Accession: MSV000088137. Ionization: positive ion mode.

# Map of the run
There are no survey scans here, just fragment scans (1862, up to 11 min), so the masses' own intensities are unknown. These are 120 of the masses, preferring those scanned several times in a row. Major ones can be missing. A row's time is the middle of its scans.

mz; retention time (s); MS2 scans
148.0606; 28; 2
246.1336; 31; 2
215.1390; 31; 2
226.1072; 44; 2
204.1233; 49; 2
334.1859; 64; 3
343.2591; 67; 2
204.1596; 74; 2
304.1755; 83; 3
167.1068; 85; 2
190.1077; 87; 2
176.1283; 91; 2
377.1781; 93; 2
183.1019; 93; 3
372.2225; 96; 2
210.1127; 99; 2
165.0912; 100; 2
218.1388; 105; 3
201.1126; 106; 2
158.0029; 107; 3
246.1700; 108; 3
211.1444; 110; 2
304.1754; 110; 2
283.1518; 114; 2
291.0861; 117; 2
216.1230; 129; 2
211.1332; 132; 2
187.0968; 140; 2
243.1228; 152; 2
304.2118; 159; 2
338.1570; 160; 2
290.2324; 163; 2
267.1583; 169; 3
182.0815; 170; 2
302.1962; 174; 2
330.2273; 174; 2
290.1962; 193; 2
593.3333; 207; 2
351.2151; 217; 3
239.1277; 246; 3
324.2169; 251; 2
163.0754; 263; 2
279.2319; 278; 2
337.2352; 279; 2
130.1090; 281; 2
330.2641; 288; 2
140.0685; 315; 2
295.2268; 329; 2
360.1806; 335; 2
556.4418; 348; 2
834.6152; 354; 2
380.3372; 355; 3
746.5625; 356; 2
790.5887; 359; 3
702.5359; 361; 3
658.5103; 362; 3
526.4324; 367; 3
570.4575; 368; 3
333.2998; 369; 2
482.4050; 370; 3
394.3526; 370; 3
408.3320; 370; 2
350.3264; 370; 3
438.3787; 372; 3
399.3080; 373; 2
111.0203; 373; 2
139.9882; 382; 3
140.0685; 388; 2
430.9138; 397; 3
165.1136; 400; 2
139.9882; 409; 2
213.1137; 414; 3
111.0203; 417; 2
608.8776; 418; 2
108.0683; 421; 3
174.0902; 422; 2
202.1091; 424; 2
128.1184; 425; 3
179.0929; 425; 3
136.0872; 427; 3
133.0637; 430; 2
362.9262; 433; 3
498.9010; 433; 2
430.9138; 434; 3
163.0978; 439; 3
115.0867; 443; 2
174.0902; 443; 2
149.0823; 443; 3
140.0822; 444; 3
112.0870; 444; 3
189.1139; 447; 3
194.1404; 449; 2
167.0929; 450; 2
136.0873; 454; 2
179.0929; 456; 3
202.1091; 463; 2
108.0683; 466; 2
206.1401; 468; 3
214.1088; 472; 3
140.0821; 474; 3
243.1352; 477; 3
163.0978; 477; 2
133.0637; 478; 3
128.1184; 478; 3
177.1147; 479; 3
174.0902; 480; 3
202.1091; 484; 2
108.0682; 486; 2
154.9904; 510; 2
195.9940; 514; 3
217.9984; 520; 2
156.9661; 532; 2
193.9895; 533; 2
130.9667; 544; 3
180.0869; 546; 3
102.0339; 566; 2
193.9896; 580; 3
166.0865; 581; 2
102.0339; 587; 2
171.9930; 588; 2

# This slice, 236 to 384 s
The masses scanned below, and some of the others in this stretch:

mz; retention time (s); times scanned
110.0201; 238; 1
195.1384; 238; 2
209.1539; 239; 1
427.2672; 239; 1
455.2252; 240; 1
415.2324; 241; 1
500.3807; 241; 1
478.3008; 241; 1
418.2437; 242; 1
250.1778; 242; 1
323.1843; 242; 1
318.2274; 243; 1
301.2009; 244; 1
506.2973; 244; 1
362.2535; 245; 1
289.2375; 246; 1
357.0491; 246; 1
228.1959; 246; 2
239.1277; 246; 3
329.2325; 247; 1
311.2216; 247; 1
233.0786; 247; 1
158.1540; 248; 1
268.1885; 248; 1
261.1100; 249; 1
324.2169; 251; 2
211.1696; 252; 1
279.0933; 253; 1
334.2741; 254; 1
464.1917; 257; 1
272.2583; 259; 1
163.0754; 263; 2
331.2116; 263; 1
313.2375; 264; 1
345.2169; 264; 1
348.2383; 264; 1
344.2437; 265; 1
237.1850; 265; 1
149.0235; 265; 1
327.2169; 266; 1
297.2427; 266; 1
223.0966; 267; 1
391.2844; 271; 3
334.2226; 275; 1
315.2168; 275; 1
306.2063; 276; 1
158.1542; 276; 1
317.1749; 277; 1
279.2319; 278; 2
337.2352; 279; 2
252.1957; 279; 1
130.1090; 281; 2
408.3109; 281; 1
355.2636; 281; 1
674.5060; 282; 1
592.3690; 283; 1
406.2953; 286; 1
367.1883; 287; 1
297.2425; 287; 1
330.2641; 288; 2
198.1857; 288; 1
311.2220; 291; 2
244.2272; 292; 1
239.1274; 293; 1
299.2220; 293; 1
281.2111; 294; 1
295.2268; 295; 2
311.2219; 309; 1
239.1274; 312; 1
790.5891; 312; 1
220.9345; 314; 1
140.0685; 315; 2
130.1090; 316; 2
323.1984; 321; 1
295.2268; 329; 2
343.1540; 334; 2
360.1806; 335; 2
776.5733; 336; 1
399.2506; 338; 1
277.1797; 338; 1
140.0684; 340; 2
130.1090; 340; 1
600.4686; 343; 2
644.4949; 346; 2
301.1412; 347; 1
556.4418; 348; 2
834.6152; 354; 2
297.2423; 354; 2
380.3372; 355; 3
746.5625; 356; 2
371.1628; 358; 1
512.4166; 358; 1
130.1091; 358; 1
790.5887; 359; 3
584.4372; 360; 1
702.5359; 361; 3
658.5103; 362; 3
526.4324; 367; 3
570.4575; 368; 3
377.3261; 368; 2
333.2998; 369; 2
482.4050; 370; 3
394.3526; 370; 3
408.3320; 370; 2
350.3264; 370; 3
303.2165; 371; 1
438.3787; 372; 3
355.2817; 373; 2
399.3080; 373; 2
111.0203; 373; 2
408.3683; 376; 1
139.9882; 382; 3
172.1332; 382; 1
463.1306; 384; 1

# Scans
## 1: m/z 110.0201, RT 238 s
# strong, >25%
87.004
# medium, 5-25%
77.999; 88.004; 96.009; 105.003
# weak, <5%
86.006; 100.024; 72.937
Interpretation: Reads as inorganic or metal-containing ion. A better scan would help confirm this.

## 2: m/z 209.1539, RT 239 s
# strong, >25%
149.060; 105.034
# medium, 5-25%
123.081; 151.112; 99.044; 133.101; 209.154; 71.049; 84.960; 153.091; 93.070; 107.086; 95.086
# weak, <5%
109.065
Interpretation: Best ion formula, uncertain: C13H21O2+. Much of the strong signal is not assigned to this ion.

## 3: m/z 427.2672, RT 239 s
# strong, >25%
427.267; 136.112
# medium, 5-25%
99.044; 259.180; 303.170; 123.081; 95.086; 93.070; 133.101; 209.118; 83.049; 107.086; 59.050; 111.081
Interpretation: Low-mass fragments fit 136.112 C9H14N+, 133.101 C10H13+, 123.081 C8H11O+, 111.081 C7H11O+, 107.086 C8H11+, 99.044 C5H7O2+, 95.086 C7H11+, 93.070 C7H9+, 83.049 C5H7O+, 59.050 C3H7O+. No confident formula. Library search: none.

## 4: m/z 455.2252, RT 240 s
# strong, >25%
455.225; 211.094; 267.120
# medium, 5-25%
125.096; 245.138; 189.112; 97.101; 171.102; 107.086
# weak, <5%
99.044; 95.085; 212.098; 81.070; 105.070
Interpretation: Best ion formula, uncertain: C21H36NaO9+.
Peaks:
81.070 C6H9+
95.085 C7H11+
97.101 C7H13+
99.044 C5H7O2+
105.070 C8H9+
107.086 C8H11+
125.096 C8H13O+
171.102 C9H15O3+
189.112 C9H17O4+
211.094 C9H16NaO4+
245.138 C12H21O5+
267.120 C12H20NaO5+
455.225 C21H36NaO9+ precursor

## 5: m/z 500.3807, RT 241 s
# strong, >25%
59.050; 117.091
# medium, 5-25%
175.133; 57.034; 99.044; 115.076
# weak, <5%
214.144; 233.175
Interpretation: Tentatively PPG (8), CC(O)COC(C)COC(C)COC(C)COC(C)COC(C)COC(C)COC(C)CO (C24H50O9, [M+NH4]+). Class: Organooxygen compounds.
Structure candidates for C24H50O9 [M+NH4]+, most likely first:
0.70 PPG (8), CC(O)COC(C)COC(C)COC(C)COC(C)COC(C)COC(C)COC(C)CO
0.06 CC(O)COC(C)COC(C)COC(C)COCC(C)OCC(C)OCC(C)OCC(C)O
0.24 not listed
Peaks:
57.034 C3H5O+
59.050 C3H7O+
99.044 C5H7O2+
115.076 C6H11O2+
117.091 C6H13O2+
175.133 C9H19O3+
214.144 C11H20NO3+

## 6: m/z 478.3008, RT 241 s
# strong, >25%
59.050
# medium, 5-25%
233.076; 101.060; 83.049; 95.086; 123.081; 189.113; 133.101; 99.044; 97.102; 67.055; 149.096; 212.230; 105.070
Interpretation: Ion C23H44NO9+, likely [M+NH4]+ of C23H40O9; structure open. A better scan would help confirm this.
Peaks:
59.050 C3H7O+
67.055 C5H7+
83.049 C5H7O+
95.086 C7H11+
97.102 C7H13+
99.044 C5H7O2+
101.060 C5H9O2+
105.070 C8H9+
123.081 C8H11O+
133.101 C10H13+
149.096 C10H13O+
189.113 C9H17O4+

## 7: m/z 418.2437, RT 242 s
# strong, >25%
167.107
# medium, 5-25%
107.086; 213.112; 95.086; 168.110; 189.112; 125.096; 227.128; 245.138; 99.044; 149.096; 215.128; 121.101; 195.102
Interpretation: Ion C20H36NO8+, likely [M+NH4]+ of C20H32O8; structure open.
Peaks:
95.086 C7H11+
99.044 C5H7O2+
107.086 C8H11+
121.101 C9H13+
125.096 C8H13O+
149.096 C10H13O+
167.107 C10H15O2+
189.112 C9H17O4+
195.102 C11H15O3+
213.112 C11H17O4+
215.128 C11H19O4+
227.128 C12H19O4+
245.138 C12H21O5+

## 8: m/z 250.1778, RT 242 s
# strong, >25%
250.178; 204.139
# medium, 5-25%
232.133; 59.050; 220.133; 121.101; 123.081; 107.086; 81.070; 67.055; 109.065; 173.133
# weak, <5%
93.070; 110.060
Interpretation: Ion formula C13H25NNaO2+; adduct and structure open. Another ion of the same compound would help confirm this.
Peaks:
59.050 C3H7O+
67.055 C5H7+
81.070 C6H9+
93.070 C7H9+
107.086 C8H11+
109.065 C7H9O+
110.060 C6H8NO+
121.101 C9H13+
123.081 C8H11O+
173.133 C13H17+
250.178 C13H25NNaO2+ precursor

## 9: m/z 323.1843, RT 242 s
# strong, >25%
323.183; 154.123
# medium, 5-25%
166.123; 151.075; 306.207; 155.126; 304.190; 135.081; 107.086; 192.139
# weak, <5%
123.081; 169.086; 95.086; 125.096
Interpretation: Best ion formula, uncertain: C16H28NaO5+. Another ion of the same compound would help confirm this.

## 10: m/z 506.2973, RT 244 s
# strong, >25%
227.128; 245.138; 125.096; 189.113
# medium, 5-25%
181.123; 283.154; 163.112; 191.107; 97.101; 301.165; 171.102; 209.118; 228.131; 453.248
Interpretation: Best ion formula, uncertain: C24H44NO10+.
Peaks:
97.101 C7H13+
125.096 C8H13O+
163.112 C11H15O+
171.102 C9H15O3+
181.123 C11H17O2+
189.113 C9H17O4+
191.107 C12H15O2+
209.118 C12H17O3+
227.128 C12H19O4+
245.138 C12H21O5+
283.154 C15H23O5+
301.165 C15H25O6+
453.248 C24H37O8+ (loss of 2 H2O + NH3)

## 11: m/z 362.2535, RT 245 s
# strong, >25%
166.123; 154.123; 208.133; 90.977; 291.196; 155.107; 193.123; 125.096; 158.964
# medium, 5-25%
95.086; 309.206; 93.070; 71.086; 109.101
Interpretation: Ion formula C18H36NO6+; adduct and structure open. A better scan would help confirm this.
Peaks:
71.086 C5H11+
93.070 C7H9+
95.086 C7H11+
109.101 C8H13+
125.096 C8H13O+
154.123 C9H16NO+
155.107 C9H15O2+
166.123 C10H16NO+
193.123 C12H17O2+
291.196 C18H27O3+
309.206 C18H29O4+ (loss of 2 H2O + NH3)

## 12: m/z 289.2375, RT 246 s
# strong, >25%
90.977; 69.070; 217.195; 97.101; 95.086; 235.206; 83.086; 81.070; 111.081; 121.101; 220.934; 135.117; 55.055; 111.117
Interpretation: Ion C16H33O4+, likely [M+H]+ of C16H32O4; structure open.
Peaks:
55.055 C4H7+
69.070 C5H9+
81.070 C6H9+
83.086 C6H11+
95.086 C7H11+
97.101 C7H13+
111.081 C7H11O+
111.117 C8H15+
121.101 C9H13+
135.117 C10H15+
217.195 C16H25+
235.206 C16H27O+ (loss of 3 H2O)

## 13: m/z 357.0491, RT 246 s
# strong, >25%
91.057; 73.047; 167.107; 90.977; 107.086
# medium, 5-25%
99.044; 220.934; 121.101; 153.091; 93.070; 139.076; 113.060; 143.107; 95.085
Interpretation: Low-mass fragments fit 143.107 C8H15O2+, 139.076 C8H11O2+, 121.101 C9H13+, 113.060 C6H9O2+, 107.086 C8H11+, 99.044 C5H7O2+, 95.085 C7H11+, 93.070 C7H9+. No confident formula. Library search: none.

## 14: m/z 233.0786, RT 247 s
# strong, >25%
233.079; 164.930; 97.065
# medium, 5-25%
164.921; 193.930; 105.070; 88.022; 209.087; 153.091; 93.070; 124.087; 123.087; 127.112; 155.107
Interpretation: Reads as inorganic or metal-containing ion. A better scan would help confirm this.

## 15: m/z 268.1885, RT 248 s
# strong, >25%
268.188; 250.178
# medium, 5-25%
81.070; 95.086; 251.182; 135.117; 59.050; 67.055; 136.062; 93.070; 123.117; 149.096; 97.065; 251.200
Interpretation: Precursor loses H2O to 250.178. Low-mass fragments fit 136.062 C5H6N5+, 67.055 C5H7+, 59.050 C3H7O+. Formula candidates: C13H27NNaO3+, score 0.33. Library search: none.

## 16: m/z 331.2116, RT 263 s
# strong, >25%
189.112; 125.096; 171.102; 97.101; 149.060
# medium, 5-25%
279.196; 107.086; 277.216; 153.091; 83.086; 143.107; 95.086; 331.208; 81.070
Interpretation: Ion C17H31O6+, likely [M+H]+ of C17H30O6; structure open.
Structure candidates for C17H30O6 [M+H]+, most likely first:
0.10 O=C(O)CCCCCCCOC(=O)CCCCCCCC(=O)O (in silico)
0.90 not listed
Peaks:
81.070 C6H9+
83.086 C6H11+
95.086 C7H11+
97.101 C7H13+
107.086 C8H11+
125.096 C8H13O+
143.107 C8H15O2+
149.060 C9H9O2+
153.091 C9H13O2+
171.102 C9H15O3+
189.112 C9H17O4+
331.208 C17H31O6+ precursor

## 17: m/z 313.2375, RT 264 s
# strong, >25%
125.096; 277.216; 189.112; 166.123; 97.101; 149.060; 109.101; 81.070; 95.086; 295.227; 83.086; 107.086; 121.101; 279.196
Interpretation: Ion C18H33O4+, likely [M+H]+ of C18H32O4; structure open.
Peaks:
81.070 C6H9+
83.086 C6H11+
95.086 C7H11+
97.101 C7H13+
107.086 C8H11+
109.101 C8H13+
121.101 C9H13+
125.096 C8H13O+
149.060 C9H9O2+
189.112 C9H17O4+
277.216 C18H29O2+ (loss of 2 H2O)
279.196 C17H27O3+
295.227 C18H31O3+ (loss of H2O)

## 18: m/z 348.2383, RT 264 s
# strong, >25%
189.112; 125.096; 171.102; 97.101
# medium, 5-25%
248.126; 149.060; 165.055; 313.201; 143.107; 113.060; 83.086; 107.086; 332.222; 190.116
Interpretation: Appears at about the same time as scan 16, and together they fit one molecule, C17H30O6, as [M+H]+ there and [M+NH4]+ here. So this ion is probably C17H34NO6+.
Peaks:
83.086 C6H11+
97.101 C7H13+
107.086 C8H11+
113.060 C6H9O2+
125.096 C8H13O+
143.107 C8H15O2+
149.060 C9H9O2+
165.055 C9H9O3+
171.102 C9H15O3+
189.112 C9H17O4+
313.201 C17H29O5+ (loss of H2O + NH3)

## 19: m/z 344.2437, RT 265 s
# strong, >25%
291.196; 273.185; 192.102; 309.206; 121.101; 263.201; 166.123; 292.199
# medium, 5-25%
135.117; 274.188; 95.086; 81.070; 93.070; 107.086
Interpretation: Ion formula C18H34NO5+; adduct and structure open.
Peaks:
81.070 C6H9+
93.070 C7H9+
95.086 C7H11+
107.086 C8H11+
121.101 C9H13+
135.117 C10H15+
166.123 C10H16NO+
263.201 C17H27O2+
273.185 C18H25O2+
291.196 C18H27O3+ (loss of 2 H2O + NH3)
309.206 C18H29O4+ (loss of H2O + NH3)

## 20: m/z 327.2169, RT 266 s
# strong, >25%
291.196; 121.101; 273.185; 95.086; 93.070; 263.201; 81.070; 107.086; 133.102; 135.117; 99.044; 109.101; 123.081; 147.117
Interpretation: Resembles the [M+H-H2O]+ spectrum of FA 18:2;O3 (m/z 311.2217); the precursor differs by +O. That gives C18H31O5+. The formula is firmer than the structure.
Peaks:
81.070 C6H9+
93.070 C7H9+
95.086 C7H11+
99.044 C5H7O2+
107.086 C8H11+
109.101 C8H13+
121.101 C9H13+
123.081 C8H11O+
133.102 C10H13+
135.117 C10H15+
147.117 C11H15+
273.185 C18H25O2+ (loss of 3 H2O)
291.196 C18H27O3+ (loss of 2 H2O)

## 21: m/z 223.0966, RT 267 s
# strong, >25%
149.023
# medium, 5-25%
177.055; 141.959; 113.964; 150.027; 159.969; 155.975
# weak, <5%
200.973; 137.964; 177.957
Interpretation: [M+H]+ of C12H14O4: Diethyl phthalate, CCOC(=O)c1ccccc1C(=O)OCC.
Structure candidates for C12H14O4 [M+H]+, most likely first:
0.95 Diethyl phthalate, CCOC(=O)c1ccccc1C(=O)OCC
0.05 not listed
Peaks:
149.023 C8H5O3+ (loss of C4H10O)
177.055 C10H9O3+ (loss of C2H6O)

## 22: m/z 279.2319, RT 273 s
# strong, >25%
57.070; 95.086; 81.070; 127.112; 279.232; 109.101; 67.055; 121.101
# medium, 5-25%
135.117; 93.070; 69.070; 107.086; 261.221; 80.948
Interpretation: Ion formula C18H31O2+; adduct and structure open. Class: Fatty Acyls.
Peaks:
57.070 C4H9+
67.055 C5H7+
69.070 C5H9+
81.070 C6H9+
93.070 C7H9+
95.086 C7H11+
107.086 C8H11+
109.101 C8H13+
121.101 C9H13+
127.112 C8H15O+
135.117 C10H15+
261.221 C18H29O+ (loss of H2O)
279.232 C18H31O2+ precursor

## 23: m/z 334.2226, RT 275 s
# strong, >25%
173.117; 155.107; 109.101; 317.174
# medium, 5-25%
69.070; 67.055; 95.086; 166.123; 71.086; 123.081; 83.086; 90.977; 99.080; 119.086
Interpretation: Ion formula C16H32NO6+; adduct and structure open.
Peaks:
67.055 C5H7+
69.070 C5H9+
71.086 C5H11+
83.086 C6H11+
95.086 C7H11+
99.080 C6H11O+
109.101 C8H13+
119.086 C9H11+
123.081 C8H11O+
155.107 C9H15O2+
166.123 C10H16NO+
173.117 C9H17O3+

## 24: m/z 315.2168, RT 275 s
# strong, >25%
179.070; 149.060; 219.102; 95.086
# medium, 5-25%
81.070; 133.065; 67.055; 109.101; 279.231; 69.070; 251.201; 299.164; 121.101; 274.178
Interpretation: Ion formula C17H31O5+; adduct and structure open.
Peaks:
67.055 C5H7+
69.070 C5H9+
81.070 C6H9+
95.086 C7H11+
109.101 C8H13+
121.101 C9H13+
133.065 C9H9O+
149.060 C9H9O2+
251.201 C16H27O2+ (loss of CH2O2 + H2O)

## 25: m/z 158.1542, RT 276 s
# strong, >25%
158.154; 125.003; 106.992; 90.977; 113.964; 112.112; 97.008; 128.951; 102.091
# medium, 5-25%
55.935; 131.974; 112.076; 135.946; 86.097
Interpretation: Ion formula C9H20NO+; adduct and structure open. Much of the strong signal is not assigned to this ion.

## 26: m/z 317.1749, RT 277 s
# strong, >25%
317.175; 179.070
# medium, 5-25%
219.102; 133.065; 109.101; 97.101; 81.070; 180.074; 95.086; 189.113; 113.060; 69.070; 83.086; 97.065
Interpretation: Ion formula C19H25O4+; adduct and structure open.
Peaks:
69.070 C5H9+
81.070 C6H9+
83.086 C6H11+
95.086 C7H11+
97.065 C6H9O+
97.101 C7H13+
109.101 C8H13+
113.060 C6H9O2+
133.065 C9H9O+
179.070 C10H11O3+
189.113 C9H17O4+
219.102 C13H15O3+ (loss of C6H10O)
317.175 C19H25O4+ precursor

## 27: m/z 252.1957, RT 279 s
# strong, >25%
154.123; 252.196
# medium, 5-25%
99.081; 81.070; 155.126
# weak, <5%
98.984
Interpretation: Ion formula C15H26NO2+; adduct and structure open.
Peaks:
81.070 C6H9+
99.081 C6H11O+
154.123 C9H16NO+ (loss of C6H10O)
252.196 C15H26NO2+ precursor

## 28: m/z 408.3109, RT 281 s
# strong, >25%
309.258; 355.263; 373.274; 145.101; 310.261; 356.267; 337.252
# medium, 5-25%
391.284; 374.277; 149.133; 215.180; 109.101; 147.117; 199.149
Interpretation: [M+NH4]+ of C24H38O4. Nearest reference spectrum 12-Ketolithocholic acid, CC(CCC(=O)O)C1CCC2C3CCC4CC(O)CCC4(C)C3CC(=O)C12C; the fit is partial, so an isomer is as likely.
Peaks:
109.101 C8H13+
145.101 C11H13+
147.117 C11H15+
149.133 C11H17+
199.149 C15H19+
215.180 C16H23+
309.258 C23H33+
337.252 C24H33O+
355.263 C24H35O2+ (loss of 2 H2O + NH3)
373.274 C24H37O3+ (loss of H2O + NH3)
391.284 C24H39O4+ (loss of NH3)

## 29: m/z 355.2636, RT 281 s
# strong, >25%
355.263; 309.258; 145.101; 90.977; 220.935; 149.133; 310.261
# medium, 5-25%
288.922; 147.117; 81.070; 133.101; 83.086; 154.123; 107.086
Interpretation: Appears at about the same time as scan 28, and the two masses fit one molecule, C24H38O4, as [M+NH4]+ there and [M+H-2H2O]+ here. The ion is then C24H35O2+.
Structure candidates, most likely first:
0.16 12-Ketolithocholic acid, CC(CCC(=O)O)C1CCC2C3CCC4CC(O)CCC4(C)C3CC(=O)C12C as [M+H-2H2O]+
0.05 CC(C=CC(=O)O)C1CCC2C3CCC4CCCCC4(C)C3CC(=O)C12C as [M+H-H2O]+
0.79 not listed
Peaks:
81.070 C6H9+
83.086 C6H11+
107.086 C8H11+
133.101 C10H13+
145.101 C11H13+
147.117 C11H15+
149.133 C11H17+
309.258 C23H33+ (loss of CH2O2)
355.263 C24H35O2+ precursor

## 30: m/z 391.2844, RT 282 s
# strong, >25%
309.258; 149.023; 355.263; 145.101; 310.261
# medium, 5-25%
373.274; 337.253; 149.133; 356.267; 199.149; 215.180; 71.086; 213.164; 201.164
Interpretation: Neutral formula C24H38O4 ([M+H]+); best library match 12-Ketolithocholic acid, SMILES CC(CCC(=O)O)C1CCC2C3CCC4CC(O)CCC4(C)C3CC(=O)C12C. (Lipids and lipid-like molecules > Steroids and steroid derivatives).
Peaks:
145.101 C11H13+
149.133 C11H17+
199.149 C15H19+
201.164 C15H21+
213.164 C16H21+
215.180 C16H23+
309.258 C23H33+
337.253 C24H33O+ (loss of 3 H2O)
355.263 C24H35O2+ (loss of 2 H2O)
373.274 C24H37O3+ (loss of H2O)

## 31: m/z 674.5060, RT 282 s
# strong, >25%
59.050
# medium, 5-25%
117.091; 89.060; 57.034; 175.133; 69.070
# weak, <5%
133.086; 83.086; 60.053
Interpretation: [M+NH4]+ of C33H68O12: PPG (11), CC(O)COC(C)COC(C)COC(C)COC(C)COC(C)COC(C)COC(C)COC(C)COC(C)COC(C)CO. Class: Organooxygen compounds.
Structure candidates for C33H68O12 [M+NH4]+, most likely first:
0.92 PPG (11), CC(O)COC(C)COC(C)COC(C)COC(C)COC(C)COC(C)COC(C)COC(C)COC(C)COC(C)CO
0.08 not listed
Peaks:
57.034 C3H5O+
59.050 C3H7O+
69.070 C5H9+
89.060 C4H9O2+ (piece *COC(C)CO)
117.091 C6H13O2+
133.086 C6H13O3+
175.133 C9H19O3+

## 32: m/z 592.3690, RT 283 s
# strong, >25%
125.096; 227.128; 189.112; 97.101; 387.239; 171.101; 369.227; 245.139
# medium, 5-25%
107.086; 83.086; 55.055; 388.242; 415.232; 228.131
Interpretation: Ion C29H54NO11+, likely [M+NH4]+ of C29H50O11; structure open.
Peaks:
55.055 C4H7+
83.086 C6H11+
97.101 C7H13+
107.086 C8H11+
125.096 C8H13O+
171.101 C9H15O3+
189.112 C9H17O4+
227.128 C12H19O4+
245.139 C12H21O5+
369.227 C20H33O6+
387.239 C20H35O7+
415.232 C21H35O8+

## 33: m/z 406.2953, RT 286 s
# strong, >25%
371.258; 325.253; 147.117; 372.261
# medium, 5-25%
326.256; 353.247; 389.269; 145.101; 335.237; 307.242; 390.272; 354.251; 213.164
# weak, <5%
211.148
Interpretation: Ion C24H40NO4+, likely [M+NH4]+ of C24H36O4; structure open. Class: Steroids and steroid derivatives.
Structure candidates for C24H36O4 [M+NH4]+, most likely first:
0.45 3,12-Diketocholanic acid, CC(CCC(=O)O)C1CCC2C3CCC4CC(=O)CCC4(C)C3CC(=O)C12C
0.07 3,7-Diketocholanic acid, CC(CCC(=O)O)C1CCC2C3C(=O)CC4CC(=O)CCC4(C)C3CCC12C
0.48 not listed
Peaks:
145.101 C11H13+
147.117 C11H15+
213.164 C16H21+
307.242 C23H31+
325.253 C23H33O+
335.237 C24H31O+
353.247 C24H33O2+ (loss of 2 H2O + NH3)
371.258 C24H35O3+ (loss of H2O + NH3)
389.269 C24H37O4+ (loss of NH3)

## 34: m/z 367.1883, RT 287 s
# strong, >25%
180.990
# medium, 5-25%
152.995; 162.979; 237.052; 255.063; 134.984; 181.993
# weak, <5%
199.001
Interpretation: Ion C16H32O7P+, likely [M+H]+ of C16H31O7P; structure open. Class: Organic phosphonic acids and derivatives.
Structure candidates for C16H31O7P [M+H]+, most likely first:
0.07 CCCCOC(=O)CC(C(=O)O)P(=O)(OCCCC)OCCCC (in silico)
0.05 CCCCOC(=O)CC(C(=O)OCCCC)P(=O)(OCC)OCC (in silico)
0.88 not listed
Peaks:
134.984 C3H4O4P+
152.995 C3H6O5P+
162.979 C4H4O5P+
180.990 C4H6O6P+
237.052 C8H14O6P+
255.063 C8H16O7P+

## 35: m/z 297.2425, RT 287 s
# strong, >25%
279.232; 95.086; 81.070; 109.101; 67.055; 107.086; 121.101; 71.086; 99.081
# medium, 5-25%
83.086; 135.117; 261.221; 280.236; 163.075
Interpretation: Ion formula C18H33O3+; adduct and structure open.
Peaks:
67.055 C5H7+
71.086 C5H11+
81.070 C6H9+
83.086 C6H11+
95.086 C7H11+
99.081 C6H11O+
107.086 C8H11+
109.101 C8H13+
121.101 C9H13+
135.117 C10H15+
261.221 C18H29O+ (loss of 2 H2O)
279.232 C18H31O2+ (loss of H2O)

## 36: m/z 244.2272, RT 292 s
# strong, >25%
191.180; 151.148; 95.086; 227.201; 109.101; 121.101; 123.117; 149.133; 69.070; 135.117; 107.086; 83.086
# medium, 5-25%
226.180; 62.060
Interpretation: Ion formula C14H30NO2+; adduct and structure open.
Peaks:
69.070 C5H9+
83.086 C6H11+
95.086 C7H11+
107.086 C8H11+
109.101 C8H13+
121.101 C9H13+
123.117 C9H15+
149.133 C11H17+
151.148 C11H19+
191.180 C14H23+ (loss of 2 H2O + NH3)
227.201 C14H27O2+ (loss of NH3)

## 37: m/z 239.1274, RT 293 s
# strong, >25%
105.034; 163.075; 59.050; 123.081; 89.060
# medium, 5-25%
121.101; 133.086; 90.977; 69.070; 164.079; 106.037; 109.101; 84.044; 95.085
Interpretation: Ion C13H19O4+, likely [M+H]+ of C13H18O4; structure open. Class: Benzene and substituted derivatives.
Peaks:
59.050 C3H7O+
69.070 C5H9+
89.060 C4H9O2+
95.085 C7H11+
105.034 C7H5O+
109.101 C8H13+
121.101 C9H13+
123.081 C8H11O+
133.086 C6H13O3+
163.075 C10H11O2+ (loss of C3H8O2)

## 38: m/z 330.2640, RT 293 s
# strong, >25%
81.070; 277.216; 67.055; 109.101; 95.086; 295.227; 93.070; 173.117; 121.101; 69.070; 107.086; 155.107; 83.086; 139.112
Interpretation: Ion C18H36NO4+, likely [M+NH4]+ of C18H32O4; structure open.
Peaks:
67.055 C5H7+
69.070 C5H9+
81.070 C6H9+
83.086 C6H11+
93.070 C7H9+
95.086 C7H11+
107.086 C8H11+
109.101 C8H13+
121.101 C9H13+
139.112 C9H15O+
155.107 C9H15O2+
173.117 C9H17O3+
277.216 C18H29O2+ (loss of 2 H2O + NH3)
295.227 C18H31O3+ (loss of H2O + NH3)

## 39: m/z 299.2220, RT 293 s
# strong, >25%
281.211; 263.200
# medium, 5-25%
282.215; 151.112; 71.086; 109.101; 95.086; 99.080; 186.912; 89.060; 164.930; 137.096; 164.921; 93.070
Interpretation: Ion C17H31O4+, likely [M+H]+ of C17H30O4; structure open.
Peaks:
71.086 C5H11+
93.070 C7H9+
95.086 C7H11+
99.080 C6H11O+
109.101 C8H13+
137.096 C9H13O+
151.112 C10H15O+
263.200 C17H27O2+ (loss of 2 H2O)
281.211 C17H29O3+ (loss of H2O)

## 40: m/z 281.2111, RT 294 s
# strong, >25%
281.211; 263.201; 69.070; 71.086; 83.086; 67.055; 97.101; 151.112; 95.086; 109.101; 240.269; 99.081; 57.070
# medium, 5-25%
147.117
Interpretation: Appears at about the same time as scan 39, and together they fit one molecule, C17H30O4, as [M+H]+ there and [M+H-H2O]+ here. That would make the ion C17H29O3+.
Peaks:
57.070 C4H9+
67.055 C5H7+
69.070 C5H9+
71.086 C5H11+
83.086 C6H11+
95.086 C7H11+
97.101 C7H13+
99.081 C6H11O+
109.101 C8H13+
147.117 C11H15+
151.112 C10H15O+
263.201 C17H27O2+ (loss of H2O)
281.211 C17H29O3+ precursor

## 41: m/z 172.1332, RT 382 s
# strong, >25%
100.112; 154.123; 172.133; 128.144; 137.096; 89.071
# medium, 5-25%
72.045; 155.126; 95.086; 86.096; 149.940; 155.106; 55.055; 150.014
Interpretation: Likely gabapentin, NCC1(CC(=O)O)CCCCC1 (C9H17NO2, [M+H]+).
Structure candidates for C9H17NO2 [M+H]+, most likely first:
0.87 gabapentin, NCC1(CC(=O)O)CCCCC1
0.13 not listed
Peaks:
55.055 C4H7+
72.045 C3H6NO+
86.096 C5H12N+ (loss of C4H6O2)
95.086 C7H11+ (loss of C2H7NO2)
100.112 C6H14N+ (loss of C3H4O2)
128.144 C8H18N+ (loss of CO2)
137.096 C9H13O+ (loss of H2O + NH3)
154.123 C9H16NO+ (loss of H2O)
155.106 C9H15O2+ (loss of NH3)
172.133 C9H18NO2+ precursor

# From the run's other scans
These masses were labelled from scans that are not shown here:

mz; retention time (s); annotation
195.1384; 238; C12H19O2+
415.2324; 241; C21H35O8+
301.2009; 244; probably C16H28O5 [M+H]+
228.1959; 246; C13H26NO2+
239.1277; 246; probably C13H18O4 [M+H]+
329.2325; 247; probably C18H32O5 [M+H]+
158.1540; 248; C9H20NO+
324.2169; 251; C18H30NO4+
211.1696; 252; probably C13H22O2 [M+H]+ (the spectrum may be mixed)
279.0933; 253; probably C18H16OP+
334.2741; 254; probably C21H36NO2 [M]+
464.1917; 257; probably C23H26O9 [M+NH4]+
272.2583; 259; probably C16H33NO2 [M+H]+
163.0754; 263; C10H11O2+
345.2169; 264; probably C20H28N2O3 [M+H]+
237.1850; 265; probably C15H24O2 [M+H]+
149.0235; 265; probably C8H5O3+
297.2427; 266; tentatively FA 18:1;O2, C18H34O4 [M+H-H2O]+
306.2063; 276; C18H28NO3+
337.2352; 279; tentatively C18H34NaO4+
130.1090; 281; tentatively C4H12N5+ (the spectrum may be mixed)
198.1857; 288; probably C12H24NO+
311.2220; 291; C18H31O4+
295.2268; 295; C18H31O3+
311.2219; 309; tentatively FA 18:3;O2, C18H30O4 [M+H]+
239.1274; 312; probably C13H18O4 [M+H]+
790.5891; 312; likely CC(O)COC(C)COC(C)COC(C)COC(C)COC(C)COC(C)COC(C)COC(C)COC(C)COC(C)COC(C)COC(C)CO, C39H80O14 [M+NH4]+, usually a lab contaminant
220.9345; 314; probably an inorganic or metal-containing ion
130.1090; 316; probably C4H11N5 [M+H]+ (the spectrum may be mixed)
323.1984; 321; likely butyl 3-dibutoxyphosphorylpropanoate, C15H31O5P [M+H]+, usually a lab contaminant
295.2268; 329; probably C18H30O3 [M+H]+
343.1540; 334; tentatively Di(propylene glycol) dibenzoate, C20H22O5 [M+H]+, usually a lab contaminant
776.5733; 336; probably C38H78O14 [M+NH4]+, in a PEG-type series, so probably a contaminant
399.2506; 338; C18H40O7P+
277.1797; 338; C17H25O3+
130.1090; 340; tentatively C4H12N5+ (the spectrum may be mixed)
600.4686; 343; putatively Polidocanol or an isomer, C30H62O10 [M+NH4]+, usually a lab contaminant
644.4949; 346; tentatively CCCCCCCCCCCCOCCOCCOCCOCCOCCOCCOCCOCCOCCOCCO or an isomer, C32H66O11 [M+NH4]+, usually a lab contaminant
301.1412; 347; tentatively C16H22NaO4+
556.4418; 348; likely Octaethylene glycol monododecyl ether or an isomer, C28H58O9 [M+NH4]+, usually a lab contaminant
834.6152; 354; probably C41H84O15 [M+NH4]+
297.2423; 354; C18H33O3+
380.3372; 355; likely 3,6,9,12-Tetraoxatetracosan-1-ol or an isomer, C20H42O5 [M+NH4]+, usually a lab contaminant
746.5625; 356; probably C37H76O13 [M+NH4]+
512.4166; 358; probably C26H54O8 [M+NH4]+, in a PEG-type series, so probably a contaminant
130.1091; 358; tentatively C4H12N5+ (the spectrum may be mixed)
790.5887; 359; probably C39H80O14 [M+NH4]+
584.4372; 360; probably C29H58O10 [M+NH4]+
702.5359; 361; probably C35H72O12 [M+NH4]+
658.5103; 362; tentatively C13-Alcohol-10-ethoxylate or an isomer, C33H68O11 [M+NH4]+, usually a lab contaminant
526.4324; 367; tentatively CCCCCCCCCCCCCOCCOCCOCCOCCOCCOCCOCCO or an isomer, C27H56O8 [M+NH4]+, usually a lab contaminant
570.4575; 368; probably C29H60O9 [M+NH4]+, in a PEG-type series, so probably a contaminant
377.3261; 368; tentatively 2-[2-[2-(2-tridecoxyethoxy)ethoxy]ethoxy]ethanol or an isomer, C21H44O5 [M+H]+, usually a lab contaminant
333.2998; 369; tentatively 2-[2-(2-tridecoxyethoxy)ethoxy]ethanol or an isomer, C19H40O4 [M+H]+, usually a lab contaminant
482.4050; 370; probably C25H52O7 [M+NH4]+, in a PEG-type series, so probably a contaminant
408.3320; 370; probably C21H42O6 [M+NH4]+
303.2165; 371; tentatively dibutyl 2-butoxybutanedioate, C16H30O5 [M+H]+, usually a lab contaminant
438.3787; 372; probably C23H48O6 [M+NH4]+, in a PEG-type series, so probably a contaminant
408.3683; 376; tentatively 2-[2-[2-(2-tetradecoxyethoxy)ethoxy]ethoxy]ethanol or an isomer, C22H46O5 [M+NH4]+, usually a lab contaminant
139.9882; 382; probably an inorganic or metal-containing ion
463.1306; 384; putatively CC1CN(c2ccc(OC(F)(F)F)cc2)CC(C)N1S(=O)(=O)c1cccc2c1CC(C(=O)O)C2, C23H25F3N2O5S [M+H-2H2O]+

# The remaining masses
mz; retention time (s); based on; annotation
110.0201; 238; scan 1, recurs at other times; probably an inorganic or metal-containing ion (perhaps background, or a peak's tail)
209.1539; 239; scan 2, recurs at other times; tentatively C13H21O2+ (the spectrum may be mixed) (perhaps background, or a peak's tail)
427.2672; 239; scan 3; unknown
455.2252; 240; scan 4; tentatively C21H36NaO9+
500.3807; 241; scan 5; tentatively PPG (8), C24H50O9 [M+NH4]+, usually a lab contaminant
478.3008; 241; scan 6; probably C23H40O9 [M+NH4]+
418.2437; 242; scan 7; probably C20H32O8 [M+NH4]+
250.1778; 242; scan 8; probably C13H25NNaO2+
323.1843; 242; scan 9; tentatively C16H28NaO5+
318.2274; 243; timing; probably [M+NH4]+ of the molecule that gives 301.2009 (C16H28O5)
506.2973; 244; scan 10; tentatively C24H44NO10+
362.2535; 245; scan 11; probably C18H36NO6+
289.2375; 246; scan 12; probably C16H32O4 [M+H]+
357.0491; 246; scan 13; unknown
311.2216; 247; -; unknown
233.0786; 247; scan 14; probably an inorganic or metal-containing ion
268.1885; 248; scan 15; unknown
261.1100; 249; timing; probably [M+Na]+ of the molecule that gives 239.1277 (C13H18O4)
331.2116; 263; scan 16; probably C17H30O6 [M+H]+
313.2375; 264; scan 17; probably C18H32O4 [M+H]+
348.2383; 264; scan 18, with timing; probably [M+NH4]+ of the molecule that gives 331.2116 (C17H30O6)
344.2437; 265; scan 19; C18H34NO5+
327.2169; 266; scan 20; C18H31O5+
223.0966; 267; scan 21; Diethyl phthalate, C12H14O4 [M+H]+, usually a lab contaminant
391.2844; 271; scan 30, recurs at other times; putatively 12-Ketolithocholic acid, C24H38O4 [M+H]+ (perhaps background, or a peak's tail)
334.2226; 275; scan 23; C16H32NO6+
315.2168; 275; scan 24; C17H31O5+
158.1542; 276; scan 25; probably C9H20NO+ (the spectrum may be mixed)
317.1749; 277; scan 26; C19H25O4+
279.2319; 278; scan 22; C18H31O2+
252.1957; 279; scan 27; C15H26NO2+
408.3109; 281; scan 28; tentatively 12-Ketolithocholic acid or an isomer, C24H38O4 [M+NH4]+
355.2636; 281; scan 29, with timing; probably [M+H-2H2O]+ of the molecule that gives 408.3109 (tentatively 12-Ketolithocholic acid or an isomer)
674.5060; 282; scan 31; PPG (11), C33H68O12 [M+NH4]+, usually a lab contaminant
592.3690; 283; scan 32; probably C29H50O11 [M+NH4]+
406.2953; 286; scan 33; probably C24H36O4 [M+NH4]+
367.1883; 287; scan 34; probably C16H31O7P [M+H]+
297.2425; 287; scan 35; C18H33O3+
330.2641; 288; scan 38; probably C18H32O4 [M+NH4]+
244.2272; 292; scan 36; C14H30NO2+
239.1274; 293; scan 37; probably C13H18O4 [M+H]+
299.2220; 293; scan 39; probably C17H30O4 [M+H]+
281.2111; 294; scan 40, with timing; probably [M+H-H2O]+ of the molecule that gives 299.2220 (C17H30O4)
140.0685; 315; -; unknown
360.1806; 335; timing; probably [M+NH4]+ of the molecule that gives 343.1540 (tentatively Di(propylene glycol) dibenzoate), usually a lab contaminant
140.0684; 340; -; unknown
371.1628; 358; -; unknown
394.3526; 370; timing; probably [M+NH4]+ of the molecule that gives 377.3261 (C21H44O5), usually a lab contaminant
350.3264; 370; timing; probably [M+NH4]+ of the molecule that gives 333.2998 (tentatively 2-[2-(2-tridecoxyethoxy)ethoxy]ethanol or an isomer), usually a lab contaminant
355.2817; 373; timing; probably [M+Na]+ of the molecule that gives 333.2998 (tentatively 2-[2-(2-tridecoxyethoxy)ethoxy]ethanol or an isomer), usually a lab contaminant
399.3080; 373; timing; probably [M+Na]+ of the molecule that gives 377.3261 (C21H44O5), usually a lab contaminant
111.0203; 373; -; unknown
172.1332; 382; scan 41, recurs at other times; likely gabapentin, C9H17NO2 [M+H]+ (perhaps background, or a peak's tail)

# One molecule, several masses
- At 244 s, 2 masses probably come from one molecule, C16H28O5: 301.2009 [M+H]+ and 318.2274 [M+NH4]+.
- At 246 s, 2 masses probably come from one molecule, C13H18O4: 239.1277 [M+H]+ and 261.1100 [M+Na]+.
- At 263 s, 2 masses probably come from one molecule, C17H30O6: 331.2116 [M+H]+ and 348.2383 [M+NH4]+.
- At 281 s, 2 masses probably come from one molecule, tentatively 12-Ketolithocholic acid or an isomer (C24H38O4): 408.3109 [M+NH4]+ and 355.2636 [M+H-2H2O]+.
- At 293 s, 2 masses probably come from one molecule, C17H30O4: 299.2220 [M+H]+ and 281.2111 [M+H-H2O]+.
- At 334 s, 2 masses probably come from one molecule, tentatively Di(propylene glycol) dibenzoate (C20H22O5), usually a lab contaminant: 343.1540 [M+H]+ and 360.1806 [M+NH4]+.
- At 368 s, 3 masses probably come from one molecule, tentatively 2-[2-[2-(2-tridecoxyethoxy)ethoxy]ethoxy]ethanol or an isomer (C21H44O5), usually a lab contaminant: 377.3261 [M+H]+, 399.3080 [M+Na]+ and 394.3526 [M+NH4]+.
- At 369 s, 3 masses probably come from one molecule, tentatively 2-[2-(2-tridecoxyethoxy)ethoxy]ethanol or an isomer (C19H40O4), usually a lab contaminant: 333.2998 [M+H]+, 355.2817 [M+Na]+ and 350.3264 [M+NH4]+.